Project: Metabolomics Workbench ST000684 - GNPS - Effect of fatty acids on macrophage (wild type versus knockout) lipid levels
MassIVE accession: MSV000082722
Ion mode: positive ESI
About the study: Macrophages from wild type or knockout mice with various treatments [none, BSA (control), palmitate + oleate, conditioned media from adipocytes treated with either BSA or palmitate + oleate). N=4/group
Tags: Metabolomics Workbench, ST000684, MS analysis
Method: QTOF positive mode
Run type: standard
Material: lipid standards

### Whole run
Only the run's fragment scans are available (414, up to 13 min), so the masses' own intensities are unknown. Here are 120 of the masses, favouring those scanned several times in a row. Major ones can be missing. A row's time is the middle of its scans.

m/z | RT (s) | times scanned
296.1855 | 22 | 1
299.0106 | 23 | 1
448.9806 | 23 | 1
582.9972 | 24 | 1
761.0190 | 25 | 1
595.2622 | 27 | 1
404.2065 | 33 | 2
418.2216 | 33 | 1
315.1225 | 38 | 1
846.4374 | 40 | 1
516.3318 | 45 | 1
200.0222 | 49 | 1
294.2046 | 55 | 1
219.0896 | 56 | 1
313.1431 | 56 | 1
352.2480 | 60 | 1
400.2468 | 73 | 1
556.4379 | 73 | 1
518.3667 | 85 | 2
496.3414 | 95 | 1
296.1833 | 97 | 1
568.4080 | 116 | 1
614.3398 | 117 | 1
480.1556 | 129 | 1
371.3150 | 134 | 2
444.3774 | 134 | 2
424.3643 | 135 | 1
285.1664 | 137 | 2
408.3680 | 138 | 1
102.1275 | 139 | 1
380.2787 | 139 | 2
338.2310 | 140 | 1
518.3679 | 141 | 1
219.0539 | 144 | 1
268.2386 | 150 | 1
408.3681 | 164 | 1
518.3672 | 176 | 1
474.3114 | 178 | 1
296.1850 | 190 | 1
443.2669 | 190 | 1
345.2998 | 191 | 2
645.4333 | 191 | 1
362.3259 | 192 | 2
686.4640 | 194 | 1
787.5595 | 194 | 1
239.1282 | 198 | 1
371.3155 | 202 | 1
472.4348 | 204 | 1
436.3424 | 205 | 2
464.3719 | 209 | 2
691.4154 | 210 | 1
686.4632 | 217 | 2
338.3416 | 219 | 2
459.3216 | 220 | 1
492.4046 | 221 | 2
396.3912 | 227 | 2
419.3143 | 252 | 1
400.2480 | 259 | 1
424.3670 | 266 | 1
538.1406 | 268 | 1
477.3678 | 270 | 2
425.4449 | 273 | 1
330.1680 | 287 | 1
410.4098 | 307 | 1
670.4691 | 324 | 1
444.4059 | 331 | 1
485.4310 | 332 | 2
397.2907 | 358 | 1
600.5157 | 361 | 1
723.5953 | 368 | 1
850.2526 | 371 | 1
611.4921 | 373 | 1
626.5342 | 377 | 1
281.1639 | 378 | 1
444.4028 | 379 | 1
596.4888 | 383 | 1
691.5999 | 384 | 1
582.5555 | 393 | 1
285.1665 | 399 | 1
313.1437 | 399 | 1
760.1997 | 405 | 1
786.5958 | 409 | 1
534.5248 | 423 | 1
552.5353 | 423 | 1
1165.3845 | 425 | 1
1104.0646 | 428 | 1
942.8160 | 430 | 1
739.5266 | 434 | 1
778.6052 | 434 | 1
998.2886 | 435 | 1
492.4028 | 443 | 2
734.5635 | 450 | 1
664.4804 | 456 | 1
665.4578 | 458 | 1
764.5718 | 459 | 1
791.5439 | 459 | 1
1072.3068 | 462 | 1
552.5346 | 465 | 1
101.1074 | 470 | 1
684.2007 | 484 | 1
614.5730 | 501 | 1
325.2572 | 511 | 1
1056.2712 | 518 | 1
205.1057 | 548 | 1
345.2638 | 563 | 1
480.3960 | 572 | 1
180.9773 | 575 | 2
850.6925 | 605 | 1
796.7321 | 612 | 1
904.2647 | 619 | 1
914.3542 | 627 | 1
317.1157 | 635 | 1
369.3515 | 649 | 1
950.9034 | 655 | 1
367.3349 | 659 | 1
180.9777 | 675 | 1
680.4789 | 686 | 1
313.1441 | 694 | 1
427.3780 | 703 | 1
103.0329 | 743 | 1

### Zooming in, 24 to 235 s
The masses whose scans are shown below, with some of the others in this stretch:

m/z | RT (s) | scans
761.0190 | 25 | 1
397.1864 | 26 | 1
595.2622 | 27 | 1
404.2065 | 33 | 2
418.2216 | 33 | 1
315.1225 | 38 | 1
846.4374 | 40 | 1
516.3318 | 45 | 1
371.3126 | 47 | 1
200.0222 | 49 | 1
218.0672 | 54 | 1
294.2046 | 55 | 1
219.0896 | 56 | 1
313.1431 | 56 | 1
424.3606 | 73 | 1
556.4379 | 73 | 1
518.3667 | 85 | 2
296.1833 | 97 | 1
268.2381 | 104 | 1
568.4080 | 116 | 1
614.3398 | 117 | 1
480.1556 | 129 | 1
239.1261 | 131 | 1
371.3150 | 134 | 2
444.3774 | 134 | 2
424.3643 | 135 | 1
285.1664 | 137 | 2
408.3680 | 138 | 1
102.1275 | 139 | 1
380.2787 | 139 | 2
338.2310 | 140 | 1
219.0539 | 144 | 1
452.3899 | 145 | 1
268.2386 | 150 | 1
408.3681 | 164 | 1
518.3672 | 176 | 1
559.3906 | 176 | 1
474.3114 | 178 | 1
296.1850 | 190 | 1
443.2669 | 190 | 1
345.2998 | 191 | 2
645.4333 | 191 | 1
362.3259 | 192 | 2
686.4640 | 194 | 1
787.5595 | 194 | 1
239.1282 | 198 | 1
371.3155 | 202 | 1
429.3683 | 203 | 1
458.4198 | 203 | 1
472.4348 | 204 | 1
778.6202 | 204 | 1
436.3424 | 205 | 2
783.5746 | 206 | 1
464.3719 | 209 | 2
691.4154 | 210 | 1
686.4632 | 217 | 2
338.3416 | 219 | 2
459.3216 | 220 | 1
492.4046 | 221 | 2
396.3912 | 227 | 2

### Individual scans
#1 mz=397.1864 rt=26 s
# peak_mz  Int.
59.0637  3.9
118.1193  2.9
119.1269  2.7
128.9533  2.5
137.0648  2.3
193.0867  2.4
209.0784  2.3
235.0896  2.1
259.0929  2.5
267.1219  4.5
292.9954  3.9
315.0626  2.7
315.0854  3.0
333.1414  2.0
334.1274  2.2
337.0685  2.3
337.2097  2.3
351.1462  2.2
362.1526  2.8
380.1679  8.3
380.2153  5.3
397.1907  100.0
Losses from the precursor: C2H6O to 351.1462.

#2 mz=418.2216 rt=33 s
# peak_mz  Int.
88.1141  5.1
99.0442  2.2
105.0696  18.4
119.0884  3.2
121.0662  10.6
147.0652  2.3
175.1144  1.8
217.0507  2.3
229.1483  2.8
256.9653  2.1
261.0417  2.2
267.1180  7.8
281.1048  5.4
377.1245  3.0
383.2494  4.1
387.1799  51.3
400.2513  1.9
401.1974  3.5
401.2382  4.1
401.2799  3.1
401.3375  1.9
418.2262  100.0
Losses from the precursor: CH5N to 387.1799. By mass alone: 105.0696 C8H9+.

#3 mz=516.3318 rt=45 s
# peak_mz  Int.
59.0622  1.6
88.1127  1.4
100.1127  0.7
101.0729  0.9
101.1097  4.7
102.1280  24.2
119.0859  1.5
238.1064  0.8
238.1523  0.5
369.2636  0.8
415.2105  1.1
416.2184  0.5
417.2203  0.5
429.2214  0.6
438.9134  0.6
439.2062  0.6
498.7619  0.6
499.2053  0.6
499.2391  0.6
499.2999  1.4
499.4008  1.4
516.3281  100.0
By mass alone: 119.0859 C9H11+, 102.1280 C6H16N+, 88.1127 C5H14N+.

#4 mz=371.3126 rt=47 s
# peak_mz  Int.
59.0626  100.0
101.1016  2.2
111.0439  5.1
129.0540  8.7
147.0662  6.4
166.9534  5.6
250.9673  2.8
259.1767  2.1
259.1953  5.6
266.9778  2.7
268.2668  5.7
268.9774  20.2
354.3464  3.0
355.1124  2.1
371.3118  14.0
Ion formula probably C22H43O4+. The call may need more than this one scan.

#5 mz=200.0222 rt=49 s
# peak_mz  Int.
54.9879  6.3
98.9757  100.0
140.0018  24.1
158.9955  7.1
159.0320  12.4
Probably not a sample metabolite as such: calcium adduct ion, CaC6H10NO4+.

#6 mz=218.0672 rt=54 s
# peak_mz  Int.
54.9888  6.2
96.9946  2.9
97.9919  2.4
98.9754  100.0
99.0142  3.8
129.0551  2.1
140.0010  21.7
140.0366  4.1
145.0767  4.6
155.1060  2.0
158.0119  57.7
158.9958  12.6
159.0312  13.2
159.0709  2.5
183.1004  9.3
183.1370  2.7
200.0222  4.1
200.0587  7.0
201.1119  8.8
Probably not a sample metabolite as such: calcium adduct ion, CaC7H16NO4+.

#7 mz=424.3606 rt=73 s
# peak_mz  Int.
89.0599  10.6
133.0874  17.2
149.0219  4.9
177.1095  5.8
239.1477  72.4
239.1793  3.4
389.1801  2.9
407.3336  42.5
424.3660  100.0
The ion is C22H50NO6+. Likely class: Organooxygen compounds.
Annotated peaks: 424.3660 C22H50NO6+ precursor | 407.3336 C22H47O6+ (loss of NH3) | 239.1477 C10H23O6+

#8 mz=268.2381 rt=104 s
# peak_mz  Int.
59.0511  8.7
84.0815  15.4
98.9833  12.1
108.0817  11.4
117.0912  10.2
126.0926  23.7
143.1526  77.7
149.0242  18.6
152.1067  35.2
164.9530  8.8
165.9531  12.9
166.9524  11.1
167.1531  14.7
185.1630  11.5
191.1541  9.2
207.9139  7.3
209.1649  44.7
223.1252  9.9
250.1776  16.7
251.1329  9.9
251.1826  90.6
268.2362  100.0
Losses from the precursor: C3H9N to 209.1649. By mass alone: 143.1526 C8H19N2+, 108.0817 C7H10N+, 84.0815 C5H10N+.

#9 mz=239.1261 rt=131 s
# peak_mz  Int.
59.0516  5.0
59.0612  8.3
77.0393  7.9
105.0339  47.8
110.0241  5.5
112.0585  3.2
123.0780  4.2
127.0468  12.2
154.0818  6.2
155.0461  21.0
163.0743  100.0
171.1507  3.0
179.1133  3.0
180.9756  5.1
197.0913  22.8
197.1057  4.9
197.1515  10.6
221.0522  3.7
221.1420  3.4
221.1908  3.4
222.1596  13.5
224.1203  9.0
By mass alone: 59.0612 C2H7N2+. Candidate ion formulas, none certain: C13H19O4+ 0.11.

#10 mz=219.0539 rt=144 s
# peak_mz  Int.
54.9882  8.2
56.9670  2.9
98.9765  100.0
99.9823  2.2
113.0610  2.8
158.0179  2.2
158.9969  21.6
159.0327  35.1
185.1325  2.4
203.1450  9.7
Likely metal adduct ion.

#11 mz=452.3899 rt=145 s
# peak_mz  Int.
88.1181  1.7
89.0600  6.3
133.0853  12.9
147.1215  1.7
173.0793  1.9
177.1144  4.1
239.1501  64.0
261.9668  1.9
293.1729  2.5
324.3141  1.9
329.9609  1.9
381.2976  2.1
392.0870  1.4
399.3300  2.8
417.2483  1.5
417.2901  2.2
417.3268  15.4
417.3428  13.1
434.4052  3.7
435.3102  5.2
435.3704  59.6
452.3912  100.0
[M+NH4]+ of C24H50O6; a weak lead is CCCCCCCCCCCCCCOCCOCCOCCOCCOCCO or something close to it. Likely class: Organooxygen compounds.
Possible structures for C24H50O6 [M+NH4]+ (probability): CCCCCCCCCCCCCCOCCOCCOCCOCCOCCO, p=0.43 | CCCCCCCCCCCCC(C)OCCOCCOCCOCCOCCO (in silico), p=0.05 | other, p=0.52
Annotated peaks: 452.3912 C24H54NO6+ precursor | 435.3704 C24H51O6+ (loss of NH3) | 239.1501 C10H23O6+

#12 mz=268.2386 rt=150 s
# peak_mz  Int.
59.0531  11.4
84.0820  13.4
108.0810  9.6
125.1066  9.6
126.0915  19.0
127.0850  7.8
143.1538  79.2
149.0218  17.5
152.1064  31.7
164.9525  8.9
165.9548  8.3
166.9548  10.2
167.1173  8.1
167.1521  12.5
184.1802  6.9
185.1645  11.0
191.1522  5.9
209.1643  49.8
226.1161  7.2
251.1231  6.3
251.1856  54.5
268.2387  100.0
Losses from the precursor: C3H9N to 209.1643. By mass alone: 143.1538 C8H19N2+, 108.0810 C7H10N+, 84.0820 C5H10N+.

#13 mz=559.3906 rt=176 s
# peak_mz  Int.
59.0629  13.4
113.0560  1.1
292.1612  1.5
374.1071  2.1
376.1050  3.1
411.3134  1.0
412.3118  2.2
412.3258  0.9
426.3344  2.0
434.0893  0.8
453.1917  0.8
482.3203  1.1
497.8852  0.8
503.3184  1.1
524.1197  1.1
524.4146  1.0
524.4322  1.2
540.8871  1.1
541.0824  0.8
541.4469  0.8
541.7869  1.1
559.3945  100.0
Ion formula probably C29H55N2O8+. This ion alone may not settle the call.

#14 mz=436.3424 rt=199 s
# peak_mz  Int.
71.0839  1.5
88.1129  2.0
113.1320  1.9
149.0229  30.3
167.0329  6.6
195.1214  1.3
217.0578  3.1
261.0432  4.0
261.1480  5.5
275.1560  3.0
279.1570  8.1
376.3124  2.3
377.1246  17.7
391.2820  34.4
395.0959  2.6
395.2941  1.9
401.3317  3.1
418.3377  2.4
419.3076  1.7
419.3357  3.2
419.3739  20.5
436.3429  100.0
Likely formula C26H42O4 ([M+NH4]+, ion C26H46NO4+). Likely class: Benzene and substituted derivatives.
Annotated peaks: 436.3429 C26H46NO4+ precursor | 391.2820 C24H39O4+ (loss of C2H7N) | 279.1570 C16H23O4+ | 167.0329 C8H7O4+ | 149.0229 C8H5O3+ | 113.1320 C8H17+ | 71.0839 C5H11+

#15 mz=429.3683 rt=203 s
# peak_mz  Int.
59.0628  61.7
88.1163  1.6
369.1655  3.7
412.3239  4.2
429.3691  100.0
The ion is C24H49N2O4+. This ion alone may not settle the call.

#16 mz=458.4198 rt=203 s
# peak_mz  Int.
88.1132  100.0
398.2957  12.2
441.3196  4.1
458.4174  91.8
Ion formula probably C27H56NO4+. This scan alone may not settle the call.
Annotated peaks: 458.4174 C27H56NO4+ precursor | 88.1132 C5H14N+

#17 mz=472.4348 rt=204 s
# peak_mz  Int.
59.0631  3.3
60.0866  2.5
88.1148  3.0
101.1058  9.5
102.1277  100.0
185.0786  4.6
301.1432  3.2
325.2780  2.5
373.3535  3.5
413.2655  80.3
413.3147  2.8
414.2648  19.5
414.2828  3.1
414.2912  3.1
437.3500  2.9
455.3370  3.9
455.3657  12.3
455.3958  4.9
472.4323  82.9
By mass alone: 102.1277 C6H16N+, 101.1058 C5H13N2+.

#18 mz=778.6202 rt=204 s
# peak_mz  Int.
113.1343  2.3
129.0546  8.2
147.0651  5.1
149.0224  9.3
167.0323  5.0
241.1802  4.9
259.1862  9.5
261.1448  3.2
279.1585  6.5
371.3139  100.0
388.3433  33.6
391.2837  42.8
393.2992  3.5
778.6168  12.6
Ion formula probably C46H84NO8+. This ion alone may not settle the call.
Annotated peaks: 778.6168 C46H84NO8+ precursor | 391.2837 C24H39O4+ | 388.3433 C22H46NO4+ | 371.3139 C22H43O4+ | 279.1585 C16H23O4+ | 241.1802 C14H25O3+ | 167.0323 C8H7O4+ | 149.0224 C8H5O3+ | 147.0651 C6H11O4+ | 129.0546 C6H9O3+

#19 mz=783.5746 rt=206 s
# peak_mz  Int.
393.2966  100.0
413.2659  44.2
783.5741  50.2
Likely formula C46H80O8 ([M+Na]+, ion C46H80NaO8+).
Possible structures for C46H80O8 [M+Na]+ (probability): CC(CCC(=O)O)C1CCC2C3C(O)CC4CC(OC(=O)CCCCCCCCCCCCCCCCCCCCC(=O)O)CCC4(C)C3CC(O)C12C (in silico), p=0.13 | other, p=0.87

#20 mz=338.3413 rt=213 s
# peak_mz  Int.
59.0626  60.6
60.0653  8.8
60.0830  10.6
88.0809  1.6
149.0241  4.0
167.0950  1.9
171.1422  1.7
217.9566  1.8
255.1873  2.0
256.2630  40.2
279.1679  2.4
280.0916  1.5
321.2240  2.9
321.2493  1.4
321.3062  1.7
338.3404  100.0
The ion is C22H44NO+. This scan alone may not settle the call.

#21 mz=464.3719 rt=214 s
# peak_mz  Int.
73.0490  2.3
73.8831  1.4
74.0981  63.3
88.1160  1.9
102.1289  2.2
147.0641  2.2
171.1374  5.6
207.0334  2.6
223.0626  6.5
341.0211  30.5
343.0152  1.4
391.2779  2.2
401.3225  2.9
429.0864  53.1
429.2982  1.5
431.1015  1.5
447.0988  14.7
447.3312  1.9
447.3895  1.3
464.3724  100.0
Likely siloxane background ion.

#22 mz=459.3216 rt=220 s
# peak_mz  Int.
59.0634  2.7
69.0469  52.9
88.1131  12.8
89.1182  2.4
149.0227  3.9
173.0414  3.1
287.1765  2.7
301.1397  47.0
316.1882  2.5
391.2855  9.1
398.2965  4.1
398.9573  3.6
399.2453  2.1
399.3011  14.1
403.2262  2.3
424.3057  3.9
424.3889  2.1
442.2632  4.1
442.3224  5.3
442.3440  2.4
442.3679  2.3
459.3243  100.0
Losses from the precursor: C2H4O2 to 399.3011. By mass alone: 88.1131 C5H14N+.

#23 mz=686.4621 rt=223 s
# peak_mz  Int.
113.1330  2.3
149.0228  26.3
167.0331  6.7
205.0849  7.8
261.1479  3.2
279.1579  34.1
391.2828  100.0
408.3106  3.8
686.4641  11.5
Ion formula probably C40H64NO8+. This ion alone may not settle the call.
Annotated peaks: 686.4641 C40H64NO8+ precursor | 391.2828 C24H39O4+ | 279.1579 C16H23O4+ | 205.0849 C12H13O3+ | 167.0331 C8H7O4+ | 149.0228 C8H5O3+

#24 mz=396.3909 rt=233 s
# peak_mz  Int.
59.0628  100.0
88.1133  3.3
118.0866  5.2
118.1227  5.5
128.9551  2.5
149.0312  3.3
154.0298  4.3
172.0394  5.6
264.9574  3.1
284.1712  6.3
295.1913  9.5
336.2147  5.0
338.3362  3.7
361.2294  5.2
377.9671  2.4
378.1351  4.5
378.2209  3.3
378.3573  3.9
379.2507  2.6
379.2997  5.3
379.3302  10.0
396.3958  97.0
By mass alone: 118.1227 C6H16NO+, 118.0866 C5H12NO2+.

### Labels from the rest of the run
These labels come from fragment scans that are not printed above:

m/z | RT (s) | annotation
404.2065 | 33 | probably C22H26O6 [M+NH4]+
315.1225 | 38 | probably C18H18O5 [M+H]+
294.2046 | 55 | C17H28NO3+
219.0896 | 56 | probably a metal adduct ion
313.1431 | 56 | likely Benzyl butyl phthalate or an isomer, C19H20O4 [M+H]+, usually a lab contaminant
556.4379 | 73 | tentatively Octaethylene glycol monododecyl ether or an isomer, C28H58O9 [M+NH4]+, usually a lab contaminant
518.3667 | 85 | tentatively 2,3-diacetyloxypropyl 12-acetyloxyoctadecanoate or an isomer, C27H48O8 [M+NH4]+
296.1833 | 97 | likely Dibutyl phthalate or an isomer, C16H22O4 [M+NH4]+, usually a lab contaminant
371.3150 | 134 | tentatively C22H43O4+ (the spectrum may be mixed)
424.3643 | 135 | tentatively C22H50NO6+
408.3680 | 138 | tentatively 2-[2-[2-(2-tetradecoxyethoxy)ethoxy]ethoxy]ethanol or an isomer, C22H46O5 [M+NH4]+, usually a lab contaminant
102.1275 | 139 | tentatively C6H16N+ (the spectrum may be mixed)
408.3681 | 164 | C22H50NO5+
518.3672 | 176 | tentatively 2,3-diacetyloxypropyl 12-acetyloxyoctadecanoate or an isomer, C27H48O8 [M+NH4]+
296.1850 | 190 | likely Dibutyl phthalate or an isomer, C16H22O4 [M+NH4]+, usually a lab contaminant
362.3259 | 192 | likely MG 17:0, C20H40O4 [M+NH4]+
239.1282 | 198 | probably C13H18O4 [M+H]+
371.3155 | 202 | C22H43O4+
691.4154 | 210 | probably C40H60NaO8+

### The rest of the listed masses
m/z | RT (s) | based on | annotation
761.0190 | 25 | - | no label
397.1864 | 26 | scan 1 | no label
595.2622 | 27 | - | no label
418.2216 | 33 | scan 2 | no label
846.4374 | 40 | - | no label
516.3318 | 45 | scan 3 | no label
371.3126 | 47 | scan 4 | tentatively C22H43O4+
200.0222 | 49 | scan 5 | probably a calcium adduct ion
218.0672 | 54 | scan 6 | probably a calcium adduct ion
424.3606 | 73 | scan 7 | C22H50NO6+
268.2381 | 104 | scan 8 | no label
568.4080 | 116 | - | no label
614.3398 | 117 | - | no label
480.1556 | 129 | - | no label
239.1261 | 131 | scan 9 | no label
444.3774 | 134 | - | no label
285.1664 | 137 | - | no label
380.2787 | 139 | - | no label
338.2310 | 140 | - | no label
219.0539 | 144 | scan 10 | probably a metal adduct ion
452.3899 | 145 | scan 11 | tentatively CCCCCCCCCCCCCCOCCOCCOCCOCCOCCO or an isomer, C24H50O6 [M+NH4]+, usually a lab contaminant
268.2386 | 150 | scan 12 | no label
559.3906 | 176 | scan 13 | tentatively C29H55N2O8+
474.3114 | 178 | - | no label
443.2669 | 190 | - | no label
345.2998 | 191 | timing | probably [M+H]+ of the molecule that gives 362.3259 (likely MG 17:0)
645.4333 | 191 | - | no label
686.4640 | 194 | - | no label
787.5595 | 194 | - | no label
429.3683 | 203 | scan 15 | probably C24H49N2O4+
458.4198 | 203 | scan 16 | tentatively C27H56NO4+
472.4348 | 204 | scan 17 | no label
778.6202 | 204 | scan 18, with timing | probably [M+NH4]+ of the molecule that gives 783.5746 (C46H80O8)
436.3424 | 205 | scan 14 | probably C26H42O4 [M+NH4]+
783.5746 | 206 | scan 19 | probably C46H80O8 [M+Na]+
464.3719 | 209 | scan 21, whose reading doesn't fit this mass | no label
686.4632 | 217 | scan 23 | tentatively C40H64NO8+
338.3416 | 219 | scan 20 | probably C22H44NO+
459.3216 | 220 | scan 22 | no label
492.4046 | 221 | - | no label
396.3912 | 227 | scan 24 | no label

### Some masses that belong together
- At 192 s, 2 masses probably come from one molecule, likely MG 17:0 (C20H40O4): 362.3259 [M+NH4]+ and 345.2998 [M+H]+.
- At 206 s, 2 masses probably come from one molecule, C46H80O8: 783.5746 [M+Na]+ and 778.6202 [M+NH4]+.